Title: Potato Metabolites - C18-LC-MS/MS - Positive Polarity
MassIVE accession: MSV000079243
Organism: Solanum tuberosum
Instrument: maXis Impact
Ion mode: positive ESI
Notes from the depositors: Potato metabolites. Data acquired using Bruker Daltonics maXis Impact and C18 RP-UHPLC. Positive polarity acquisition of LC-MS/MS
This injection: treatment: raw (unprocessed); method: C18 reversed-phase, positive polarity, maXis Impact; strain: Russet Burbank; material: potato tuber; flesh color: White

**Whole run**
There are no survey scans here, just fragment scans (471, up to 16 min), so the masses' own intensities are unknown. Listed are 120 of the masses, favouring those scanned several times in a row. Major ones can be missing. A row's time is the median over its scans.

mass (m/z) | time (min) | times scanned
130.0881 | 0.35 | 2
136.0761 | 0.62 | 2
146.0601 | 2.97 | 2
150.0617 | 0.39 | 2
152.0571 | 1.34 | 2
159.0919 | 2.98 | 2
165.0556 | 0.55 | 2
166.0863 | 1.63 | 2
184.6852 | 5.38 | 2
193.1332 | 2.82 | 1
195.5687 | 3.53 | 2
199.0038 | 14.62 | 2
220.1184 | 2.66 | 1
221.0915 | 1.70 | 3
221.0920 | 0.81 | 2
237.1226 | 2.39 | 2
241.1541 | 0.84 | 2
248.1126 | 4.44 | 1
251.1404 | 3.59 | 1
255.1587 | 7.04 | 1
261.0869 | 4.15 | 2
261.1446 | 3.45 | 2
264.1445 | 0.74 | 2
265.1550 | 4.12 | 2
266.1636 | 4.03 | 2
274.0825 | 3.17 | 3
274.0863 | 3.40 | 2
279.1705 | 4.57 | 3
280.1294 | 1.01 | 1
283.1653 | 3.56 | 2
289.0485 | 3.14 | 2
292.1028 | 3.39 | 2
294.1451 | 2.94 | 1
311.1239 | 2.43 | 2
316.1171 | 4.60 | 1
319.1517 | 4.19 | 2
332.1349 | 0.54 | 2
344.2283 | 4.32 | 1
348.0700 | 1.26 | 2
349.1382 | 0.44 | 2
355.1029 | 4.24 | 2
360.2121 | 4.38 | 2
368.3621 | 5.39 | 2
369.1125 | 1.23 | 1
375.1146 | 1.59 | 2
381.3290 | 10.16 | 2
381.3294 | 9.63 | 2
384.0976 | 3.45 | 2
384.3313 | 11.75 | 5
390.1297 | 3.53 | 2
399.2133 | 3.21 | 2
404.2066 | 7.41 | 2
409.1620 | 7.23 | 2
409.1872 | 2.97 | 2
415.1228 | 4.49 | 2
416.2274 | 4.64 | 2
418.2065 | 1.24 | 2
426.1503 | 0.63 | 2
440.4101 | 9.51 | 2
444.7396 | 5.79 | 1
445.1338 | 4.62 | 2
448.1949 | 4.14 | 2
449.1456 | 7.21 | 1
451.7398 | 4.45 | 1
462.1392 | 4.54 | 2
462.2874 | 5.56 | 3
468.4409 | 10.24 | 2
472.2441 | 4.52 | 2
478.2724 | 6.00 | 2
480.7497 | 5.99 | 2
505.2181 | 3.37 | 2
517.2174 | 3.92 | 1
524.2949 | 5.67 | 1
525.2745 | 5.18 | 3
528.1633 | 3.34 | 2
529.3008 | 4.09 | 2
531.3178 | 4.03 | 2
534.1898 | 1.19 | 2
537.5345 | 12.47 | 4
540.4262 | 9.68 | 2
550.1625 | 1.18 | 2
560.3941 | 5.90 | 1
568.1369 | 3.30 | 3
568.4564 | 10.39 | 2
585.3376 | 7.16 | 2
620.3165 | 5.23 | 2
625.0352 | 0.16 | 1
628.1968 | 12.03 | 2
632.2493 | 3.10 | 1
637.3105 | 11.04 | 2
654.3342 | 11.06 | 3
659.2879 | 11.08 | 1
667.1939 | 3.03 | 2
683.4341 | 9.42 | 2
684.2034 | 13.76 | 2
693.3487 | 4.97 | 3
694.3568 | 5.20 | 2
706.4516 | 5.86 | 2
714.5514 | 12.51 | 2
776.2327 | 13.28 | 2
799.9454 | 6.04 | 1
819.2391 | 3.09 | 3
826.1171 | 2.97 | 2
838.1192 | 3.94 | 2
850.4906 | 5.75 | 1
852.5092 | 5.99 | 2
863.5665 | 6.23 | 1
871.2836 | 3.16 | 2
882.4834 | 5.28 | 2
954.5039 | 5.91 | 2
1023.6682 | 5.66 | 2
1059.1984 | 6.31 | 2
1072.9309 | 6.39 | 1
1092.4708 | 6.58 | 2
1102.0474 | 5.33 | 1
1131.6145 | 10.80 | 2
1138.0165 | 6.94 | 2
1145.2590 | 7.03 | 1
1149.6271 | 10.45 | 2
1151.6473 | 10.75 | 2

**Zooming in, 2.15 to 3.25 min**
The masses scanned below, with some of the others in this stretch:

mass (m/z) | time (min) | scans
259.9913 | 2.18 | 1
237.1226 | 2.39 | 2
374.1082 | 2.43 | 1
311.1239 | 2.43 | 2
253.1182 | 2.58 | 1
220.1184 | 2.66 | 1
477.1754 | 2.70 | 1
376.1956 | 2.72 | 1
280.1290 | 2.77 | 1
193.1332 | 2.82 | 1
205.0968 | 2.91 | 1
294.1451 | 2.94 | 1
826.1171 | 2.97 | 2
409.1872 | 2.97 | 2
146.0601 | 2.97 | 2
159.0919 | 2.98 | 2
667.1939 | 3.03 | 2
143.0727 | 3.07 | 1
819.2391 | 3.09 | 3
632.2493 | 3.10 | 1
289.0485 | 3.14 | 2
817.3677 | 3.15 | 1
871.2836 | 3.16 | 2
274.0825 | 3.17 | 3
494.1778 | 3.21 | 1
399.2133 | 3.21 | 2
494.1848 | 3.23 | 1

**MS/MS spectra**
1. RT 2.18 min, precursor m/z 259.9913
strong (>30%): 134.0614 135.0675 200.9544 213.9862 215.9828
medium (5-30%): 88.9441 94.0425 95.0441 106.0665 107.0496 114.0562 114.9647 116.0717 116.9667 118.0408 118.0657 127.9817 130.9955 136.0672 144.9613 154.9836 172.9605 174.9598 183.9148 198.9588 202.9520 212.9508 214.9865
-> Tentatively 3-Bromo-tyrosine, NC(Cc1ccc(O)c(Br)c1)C(=O)O (C9H10BrNO3, [M+H]+). Estimated probability 0.69.
Peaks:
213.9862: C8H9BrNO+
200.9544: C7H6BrO2+
172.9605: C6H6BrO+
135.0675: C8H9NO+•
118.0657: C8H8N+
116.0717: C5H10NO2+
114.0562: C5H8NO2+
107.0496: C7H7O+
94.0425: C6H6O+•
Candidates for C9H10BrNO3 [M+H]+, with the chance of each:
69% 3-Bromo-tyrosine, NC(Cc1ccc(O)c(Br)c1)C(=O)O
31% something else

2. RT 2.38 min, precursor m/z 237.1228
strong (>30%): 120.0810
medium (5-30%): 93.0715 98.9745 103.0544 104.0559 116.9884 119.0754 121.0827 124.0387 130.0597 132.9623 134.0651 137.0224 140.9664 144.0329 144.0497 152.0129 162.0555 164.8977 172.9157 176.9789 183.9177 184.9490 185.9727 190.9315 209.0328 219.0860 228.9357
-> Ion C12H17N2O3+, likely [M+H]+ of C12H16N2O3; structure open. Estimated probability 0.85.
Peaks:
162.0555: C9H8NO2+
137.0224: C7H5O3+
124.0387: C6H6NO2+
120.0810: C8H10N+
103.0544: C8H7+

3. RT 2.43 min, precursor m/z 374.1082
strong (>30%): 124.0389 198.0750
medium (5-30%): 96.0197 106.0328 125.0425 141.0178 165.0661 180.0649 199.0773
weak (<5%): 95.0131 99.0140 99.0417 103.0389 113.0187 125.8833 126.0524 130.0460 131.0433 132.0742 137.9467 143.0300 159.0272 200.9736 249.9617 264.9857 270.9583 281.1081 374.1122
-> Best ion formula, uncertain: C15H20NO10+. A better scan would help confirm this. Estimated probability 0.84.
Peaks:
374.1122: C15H20NO10+ precursor
198.0750: C9H12NO4+
180.0649: C9H10NO3+
141.0178: C6H5O4+
124.0389: C6H6NO2+
Candidates for C15H19NO10 [M+H]+, with the chance of each:
8% O=C(OCC(O)COC1OC(C(=O)O)C(O)C(O)C1O)c1cccnc1 (in silico)
4% O=C(OCC(CO)OC1OC(C(=O)O)C(O)C(O)C1O)c1cccnc1 (in silico)
88% something else

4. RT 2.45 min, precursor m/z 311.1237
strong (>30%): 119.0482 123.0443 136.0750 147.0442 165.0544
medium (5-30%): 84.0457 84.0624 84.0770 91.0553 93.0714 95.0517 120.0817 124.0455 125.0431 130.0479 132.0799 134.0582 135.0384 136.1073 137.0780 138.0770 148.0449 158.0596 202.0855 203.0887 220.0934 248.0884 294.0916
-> Tentative: Glutamyltyrosine (C14H18N2O6, [M+H]+), NC(CCC(O)=NC(Cc1ccc(O)cc1)C(=O)O)C(=O)O, or a close isomer.
Peaks:
202.0855: C12H12NO2+
165.0544: C9H9O3+
147.0442: C9H7O2+
136.0750: C8H10NO+
123.0443: C7H7O2+
119.0482: C8H7O+
91.0553: C7H7+
84.0457: C4H6NO+

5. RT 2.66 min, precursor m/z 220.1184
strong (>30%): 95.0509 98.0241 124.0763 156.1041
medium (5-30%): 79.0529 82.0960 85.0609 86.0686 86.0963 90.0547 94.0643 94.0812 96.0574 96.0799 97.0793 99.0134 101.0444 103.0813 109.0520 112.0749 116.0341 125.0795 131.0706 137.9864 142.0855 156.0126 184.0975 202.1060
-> Tentatively pantothenic acid, CC(C)(CO)C(O)C(=O)NCCC(=O)O or a related isomer (C9H17NO5, [M+H]+). Estimated probability 0.56.
Peaks:
202.1060: C9H16NO4+
184.0975: C9H14NO3+
142.0855: C7H12NO2+
131.0706: C6H11O3+
124.0763: C7H10NO+
116.0341: C4H6NO3+
112.0749: C6H10NO+
109.0520: C6H7NO+•
98.0241: C4H4NO2+
96.0799: C6H10N+
94.0643: C6H8N+
90.0547: C3H8NO2+
86.0963: C5H12N+
Candidates for C9H17NO5 [M+H]+, with the chance of each:
36% pantothenic acid, CC(C)(CO)C(O)C(=O)NCCC(=O)O
64% something else

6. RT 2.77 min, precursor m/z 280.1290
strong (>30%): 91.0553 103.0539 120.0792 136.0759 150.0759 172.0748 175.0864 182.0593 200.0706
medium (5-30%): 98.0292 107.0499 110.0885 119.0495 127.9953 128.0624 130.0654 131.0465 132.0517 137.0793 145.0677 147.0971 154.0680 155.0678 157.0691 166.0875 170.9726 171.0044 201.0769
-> Tentatively asparaginyl-phenylalanine, NC(=O)CC(N)C(=O)NC(Cc1ccccc1)C(=O)O or a related isomer (C13H17N3O4, [M+H]+). Estimated probability 0.51. Class: Carboxylic acids and derivatives.
Peaks:
200.0706: C12H10NO2+
182.0593: C12H8NO+
175.0864: C10H11N2O+
172.0748: C11H10NO+
166.0875: C9H12NO2+
155.0678: C6H9N3O2+•
150.0759: C5H12NO4+
136.0759: C8H10NO+
130.0654: C9H8N+
128.0624: C10H8+•
119.0495: C8H7O+
107.0499: C7H7O+
103.0539: C8H7+
91.0553: C7H7+

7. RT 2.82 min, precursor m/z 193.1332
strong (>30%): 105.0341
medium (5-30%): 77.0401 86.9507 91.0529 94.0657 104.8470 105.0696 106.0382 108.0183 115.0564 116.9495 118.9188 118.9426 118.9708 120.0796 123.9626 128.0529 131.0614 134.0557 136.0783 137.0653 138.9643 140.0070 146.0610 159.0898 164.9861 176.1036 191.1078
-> Ion C11H17N2O+, likely [M+H]+ of C11H16N2O; structure open. Estimated probability 0.92.
Peaks:
131.0614: C8H7N2+
105.0696: C8H9+
105.0341: C7H5O+
94.0657: C6H8N+

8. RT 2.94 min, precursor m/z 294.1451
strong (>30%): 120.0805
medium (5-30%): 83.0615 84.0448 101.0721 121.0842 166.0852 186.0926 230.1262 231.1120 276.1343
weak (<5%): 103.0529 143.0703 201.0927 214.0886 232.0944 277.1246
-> [M+H]+ of C14H19N3O4; probably Gln-Phe, NC(=O)CCC(N)C(=O)NC(Cc1ccccc1)C(=O)O or a near isomer. Estimated probability 0.73.
Peaks:
276.1343: C14H18N3O3+
231.1120: C13H15N2O2+
186.0926: C12H12NO+
166.0852: C9H12NO2+
120.0805: C8H10N+
101.0721: C4H9N2O+
84.0448: C4H6NO+
83.0615: C4H7N2+

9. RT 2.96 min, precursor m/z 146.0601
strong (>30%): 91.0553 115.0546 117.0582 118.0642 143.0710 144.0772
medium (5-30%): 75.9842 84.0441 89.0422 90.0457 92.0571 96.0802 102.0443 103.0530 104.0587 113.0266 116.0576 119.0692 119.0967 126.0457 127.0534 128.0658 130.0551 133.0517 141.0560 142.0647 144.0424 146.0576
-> Composition C9H8NO+; not identified further. May be an in-source fragment. Estimated probability 1.00.
Peaks:
118.0642: C8H8N+
117.0582: C8H7N+•
103.0530: C8H7+
91.0553: C7H7+
90.0457: C7H6+•

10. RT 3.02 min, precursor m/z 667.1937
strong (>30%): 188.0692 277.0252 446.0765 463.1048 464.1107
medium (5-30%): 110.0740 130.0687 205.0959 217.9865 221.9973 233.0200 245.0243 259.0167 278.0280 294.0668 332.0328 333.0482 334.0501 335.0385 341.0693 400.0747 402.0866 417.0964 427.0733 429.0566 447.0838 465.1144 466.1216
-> Ranked ion formulas (unconfirmed): C24H35N4O18+ 0.11. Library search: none.

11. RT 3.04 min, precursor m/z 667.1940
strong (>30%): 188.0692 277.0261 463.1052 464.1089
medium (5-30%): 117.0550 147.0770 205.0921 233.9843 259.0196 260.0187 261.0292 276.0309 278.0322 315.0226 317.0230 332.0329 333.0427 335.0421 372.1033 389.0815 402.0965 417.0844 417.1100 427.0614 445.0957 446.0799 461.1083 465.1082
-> Small ions: 117.0550 C5H9O3+. No confident formula. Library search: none.

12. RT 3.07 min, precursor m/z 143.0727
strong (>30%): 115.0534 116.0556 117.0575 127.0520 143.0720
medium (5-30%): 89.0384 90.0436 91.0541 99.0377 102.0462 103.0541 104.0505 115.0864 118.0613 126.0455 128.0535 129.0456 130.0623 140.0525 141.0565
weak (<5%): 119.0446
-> Small ions: 104.0505 C7H6N+, 103.0541 C8H7+, 89.0384 C7H5+. No confident formula. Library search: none.

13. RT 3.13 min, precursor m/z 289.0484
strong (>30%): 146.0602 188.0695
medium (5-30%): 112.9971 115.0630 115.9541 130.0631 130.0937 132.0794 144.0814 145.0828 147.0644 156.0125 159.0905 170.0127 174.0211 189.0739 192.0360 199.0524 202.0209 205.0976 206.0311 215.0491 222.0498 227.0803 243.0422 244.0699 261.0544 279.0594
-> Precursor loses CO to 261.0544. Ranked ion formulas (unconfirmed): C10H13N2O6S+ 0.70. If right, neutral C10H12N2O6S, [M+H]+. Assuming C10H13N2O6S+: peaks explained: 261.0544 C9H13N2O5S+, 243.0422 C9H11N2O4S+, 215.0491 C8H11N2O3S+, 199.0524 C8H11N2O2S+, 174.0211 C6H8NO3S+, 170.0127 C3H8NO5S+, 156.0125 C6H6NO2S+, 146.0602 C9H8NO+, 144.0814 C10H10N+, 112.9971 C3HN2O3+. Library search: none.

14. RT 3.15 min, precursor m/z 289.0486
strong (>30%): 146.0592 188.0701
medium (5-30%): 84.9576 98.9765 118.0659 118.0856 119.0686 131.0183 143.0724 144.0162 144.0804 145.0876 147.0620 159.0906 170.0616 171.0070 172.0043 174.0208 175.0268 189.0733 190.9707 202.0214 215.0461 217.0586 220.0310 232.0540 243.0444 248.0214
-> Small ions: 144.0804 C10H10N+, 118.0659 C8H8N+. No confident formula. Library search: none.

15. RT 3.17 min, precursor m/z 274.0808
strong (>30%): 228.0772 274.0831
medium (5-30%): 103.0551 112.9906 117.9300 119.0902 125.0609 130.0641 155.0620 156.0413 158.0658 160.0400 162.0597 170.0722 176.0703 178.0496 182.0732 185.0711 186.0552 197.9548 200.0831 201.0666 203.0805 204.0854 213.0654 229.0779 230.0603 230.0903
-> Ion C13H12N3O4+, likely [M+H]+ of C13H11N3O4; structure open. Estimated probability 0.79.
Peaks:
274.0831: C13H12N3O4+ precursor
228.0772: C12H10N3O2+
213.0654: C12H9N2O2+
203.0805: C11H11N2O2+
201.0666: C11H9N2O2+
186.0552: C11H8NO2+
185.0711: C11H9N2O+
178.0496: C9H8NO3+
176.0703: C10H10NO2+
170.0722: C10H8N3+
160.0400: C9H6NO2+
156.0413: C5H6N3O3+
130.0641: C9H8N+
125.0609: C7H9O2+
103.0551: C8H7+

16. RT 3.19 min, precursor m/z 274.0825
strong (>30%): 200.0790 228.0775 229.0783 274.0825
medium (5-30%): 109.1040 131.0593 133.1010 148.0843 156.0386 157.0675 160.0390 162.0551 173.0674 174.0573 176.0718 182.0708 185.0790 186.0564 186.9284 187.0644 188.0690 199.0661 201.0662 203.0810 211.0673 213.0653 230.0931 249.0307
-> Ion C13H12N3O4+, likely [M+H]+ of C13H11N3O4; structure open. Estimated probability 0.79.
Peaks:
274.0825: C13H12N3O4+ precursor
230.0931: C12H12N3O2+
228.0775: C12H10N3O2+
213.0653: C12H9N2O2+
203.0810: C11H11N2O2+
201.0662: C11H9N2O2+
187.0644: C11H9NO2+•
186.0564: C11H8NO2+
182.0708: C11H8N3+
176.0718: C10H10NO2+
162.0551: C9H8NO2+
160.0390: C9H6NO2+
131.0593: C8H7N2+

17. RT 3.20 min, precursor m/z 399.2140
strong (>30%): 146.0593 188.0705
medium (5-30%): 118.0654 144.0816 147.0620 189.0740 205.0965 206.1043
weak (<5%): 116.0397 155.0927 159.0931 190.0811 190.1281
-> Small ions: 144.0816 C10H10N+, 118.0654 C8H8N+. No confident formula. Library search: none.

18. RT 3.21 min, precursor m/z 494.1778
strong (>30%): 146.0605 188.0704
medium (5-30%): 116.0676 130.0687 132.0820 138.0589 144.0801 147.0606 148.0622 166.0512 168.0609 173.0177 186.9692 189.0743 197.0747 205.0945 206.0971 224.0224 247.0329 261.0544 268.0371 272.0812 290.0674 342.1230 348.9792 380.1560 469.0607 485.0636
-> Best ion formula, uncertain: C23H32N3O5S2+. Estimated probability 0.58.
Peaks:
290.0674: C15H16NOS2+
197.0747: C9H13N2OS+
188.0704: C11H10NO2+
173.0177: C9H5N2S+
168.0609: C3H10N3O5+
166.0512: C8H8NO3+
146.0605: C9H8NO+
144.0801: C10H10N+
138.0589: C4H12NO2S+
132.0820: C9H10N+
130.0687: C6H12NS+
Candidates for C23H31N3O5S2 [M+H]+, with the chance of each:
11% NC(=O)CCCCC(S)CCSC(=O)CCC(=O)NC(Cc1c[nH]c2ccccc12)C(=O)O (in silico)
89% something else

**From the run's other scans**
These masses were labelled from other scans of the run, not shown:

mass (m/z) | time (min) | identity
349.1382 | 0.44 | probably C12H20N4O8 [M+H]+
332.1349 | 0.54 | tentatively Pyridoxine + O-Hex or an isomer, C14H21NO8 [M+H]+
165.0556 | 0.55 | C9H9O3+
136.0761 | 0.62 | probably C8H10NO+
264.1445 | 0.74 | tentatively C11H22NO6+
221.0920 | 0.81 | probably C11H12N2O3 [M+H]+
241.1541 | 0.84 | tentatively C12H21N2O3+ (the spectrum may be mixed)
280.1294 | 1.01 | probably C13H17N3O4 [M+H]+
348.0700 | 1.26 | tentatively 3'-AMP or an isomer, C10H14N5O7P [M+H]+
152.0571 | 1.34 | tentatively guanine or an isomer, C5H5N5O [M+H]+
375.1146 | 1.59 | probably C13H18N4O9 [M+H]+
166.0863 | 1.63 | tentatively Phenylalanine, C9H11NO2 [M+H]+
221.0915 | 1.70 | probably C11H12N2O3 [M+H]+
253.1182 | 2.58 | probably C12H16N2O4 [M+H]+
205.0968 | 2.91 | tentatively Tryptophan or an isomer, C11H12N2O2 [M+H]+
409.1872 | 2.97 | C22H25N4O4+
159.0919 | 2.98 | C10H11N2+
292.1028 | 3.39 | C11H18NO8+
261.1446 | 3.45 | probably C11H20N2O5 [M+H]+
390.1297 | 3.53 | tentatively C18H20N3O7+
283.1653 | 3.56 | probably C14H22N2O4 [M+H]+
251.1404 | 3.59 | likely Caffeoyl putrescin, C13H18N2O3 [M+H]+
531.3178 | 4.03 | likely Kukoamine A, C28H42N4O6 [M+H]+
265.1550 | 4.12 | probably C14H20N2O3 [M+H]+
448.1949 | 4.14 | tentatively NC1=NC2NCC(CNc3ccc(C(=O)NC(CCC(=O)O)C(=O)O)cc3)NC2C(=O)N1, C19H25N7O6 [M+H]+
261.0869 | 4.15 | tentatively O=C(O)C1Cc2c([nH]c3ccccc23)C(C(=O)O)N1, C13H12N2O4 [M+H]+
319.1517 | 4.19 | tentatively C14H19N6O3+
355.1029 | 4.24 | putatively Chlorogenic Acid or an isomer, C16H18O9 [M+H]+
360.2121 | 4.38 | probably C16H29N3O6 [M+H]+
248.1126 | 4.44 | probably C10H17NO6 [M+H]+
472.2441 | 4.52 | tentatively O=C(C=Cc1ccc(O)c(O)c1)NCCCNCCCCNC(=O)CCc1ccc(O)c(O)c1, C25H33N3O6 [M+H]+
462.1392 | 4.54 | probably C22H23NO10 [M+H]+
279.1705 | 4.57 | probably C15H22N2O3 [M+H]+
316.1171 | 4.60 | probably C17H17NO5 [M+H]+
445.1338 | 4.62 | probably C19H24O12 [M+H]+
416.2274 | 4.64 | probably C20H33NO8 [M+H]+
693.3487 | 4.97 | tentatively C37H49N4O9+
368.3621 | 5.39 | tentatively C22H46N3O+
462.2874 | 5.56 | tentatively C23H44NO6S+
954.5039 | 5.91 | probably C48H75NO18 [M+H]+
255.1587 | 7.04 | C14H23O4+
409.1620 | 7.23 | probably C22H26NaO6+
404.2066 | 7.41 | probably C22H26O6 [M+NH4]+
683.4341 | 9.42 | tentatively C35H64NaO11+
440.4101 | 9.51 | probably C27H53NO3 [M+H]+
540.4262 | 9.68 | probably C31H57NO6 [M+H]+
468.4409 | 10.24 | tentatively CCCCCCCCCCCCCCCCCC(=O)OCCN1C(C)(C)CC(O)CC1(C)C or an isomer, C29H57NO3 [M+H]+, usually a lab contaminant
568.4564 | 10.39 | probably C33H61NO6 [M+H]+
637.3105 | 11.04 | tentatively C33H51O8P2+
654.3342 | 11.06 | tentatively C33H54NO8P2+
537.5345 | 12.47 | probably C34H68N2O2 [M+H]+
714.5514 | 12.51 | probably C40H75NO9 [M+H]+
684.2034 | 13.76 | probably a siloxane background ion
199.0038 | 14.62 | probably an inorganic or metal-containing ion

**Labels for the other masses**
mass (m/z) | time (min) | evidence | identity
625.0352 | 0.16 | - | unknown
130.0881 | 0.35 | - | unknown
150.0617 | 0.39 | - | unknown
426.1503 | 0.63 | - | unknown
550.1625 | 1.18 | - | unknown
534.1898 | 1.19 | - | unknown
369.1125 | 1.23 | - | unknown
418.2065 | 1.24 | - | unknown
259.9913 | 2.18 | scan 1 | tentatively 3-Bromo-tyrosine, C9H10BrNO3 [M+H]+
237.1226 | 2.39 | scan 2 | probably C12H16N2O3 [M+H]+
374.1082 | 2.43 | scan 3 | tentatively C15H20NO10+
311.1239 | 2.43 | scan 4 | tentatively Glutamyltyrosine or an isomer, C14H18N2O6 [M+H]+
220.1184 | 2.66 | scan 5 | tentatively pantothenic acid or an isomer, C9H17NO5 [M+H]+
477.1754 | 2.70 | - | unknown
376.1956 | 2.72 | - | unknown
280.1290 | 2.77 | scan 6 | tentatively asparaginyl-phenylalanine or an isomer, C13H17N3O4 [M+H]+
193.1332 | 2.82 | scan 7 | probably C11H16N2O [M+H]+
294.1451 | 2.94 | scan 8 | likely Gln-Phe or an isomer, C14H19N3O4 [M+H]+
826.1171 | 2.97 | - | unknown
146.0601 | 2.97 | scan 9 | C9H8NO+
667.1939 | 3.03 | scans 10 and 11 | unknown
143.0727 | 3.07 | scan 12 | unknown
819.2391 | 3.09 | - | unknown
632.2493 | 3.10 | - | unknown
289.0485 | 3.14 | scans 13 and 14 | unknown
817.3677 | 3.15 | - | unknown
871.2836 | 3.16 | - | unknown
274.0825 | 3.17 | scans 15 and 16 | probably C13H11N3O4 [M+H]+
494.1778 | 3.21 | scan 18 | tentatively C23H32N3O5S2+
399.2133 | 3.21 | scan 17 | unknown
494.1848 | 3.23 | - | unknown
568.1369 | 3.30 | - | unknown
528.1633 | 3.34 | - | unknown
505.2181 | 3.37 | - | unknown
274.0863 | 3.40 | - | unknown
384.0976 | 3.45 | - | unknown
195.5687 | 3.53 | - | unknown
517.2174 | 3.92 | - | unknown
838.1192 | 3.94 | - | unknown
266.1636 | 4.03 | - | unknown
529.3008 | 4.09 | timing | probably [2M+H]+ of the molecule that gives 265.1550 (C14H20N2O3)
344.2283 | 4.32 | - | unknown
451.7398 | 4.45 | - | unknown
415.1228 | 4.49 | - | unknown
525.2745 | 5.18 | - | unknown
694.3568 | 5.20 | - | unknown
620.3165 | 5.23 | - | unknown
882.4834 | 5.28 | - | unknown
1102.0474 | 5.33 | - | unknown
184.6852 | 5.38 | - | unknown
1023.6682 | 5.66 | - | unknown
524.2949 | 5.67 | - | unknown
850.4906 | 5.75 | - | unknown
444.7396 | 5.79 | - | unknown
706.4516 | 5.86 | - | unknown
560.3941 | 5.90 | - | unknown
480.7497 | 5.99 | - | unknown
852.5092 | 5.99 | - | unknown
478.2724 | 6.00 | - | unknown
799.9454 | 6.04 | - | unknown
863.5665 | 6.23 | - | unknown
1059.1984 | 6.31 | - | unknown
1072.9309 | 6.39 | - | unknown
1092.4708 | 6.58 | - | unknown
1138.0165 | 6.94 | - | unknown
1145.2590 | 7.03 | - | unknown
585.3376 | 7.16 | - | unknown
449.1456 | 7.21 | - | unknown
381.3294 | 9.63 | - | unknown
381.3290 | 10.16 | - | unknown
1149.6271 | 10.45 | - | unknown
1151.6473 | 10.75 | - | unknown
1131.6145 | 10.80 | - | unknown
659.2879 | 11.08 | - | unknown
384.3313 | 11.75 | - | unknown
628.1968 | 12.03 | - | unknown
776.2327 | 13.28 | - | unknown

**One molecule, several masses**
- At 4.12 min, 2 masses probably come from one molecule, C14H20N2O3: 265.1550 [M+H]+ and 529.3008 [2M+H]+.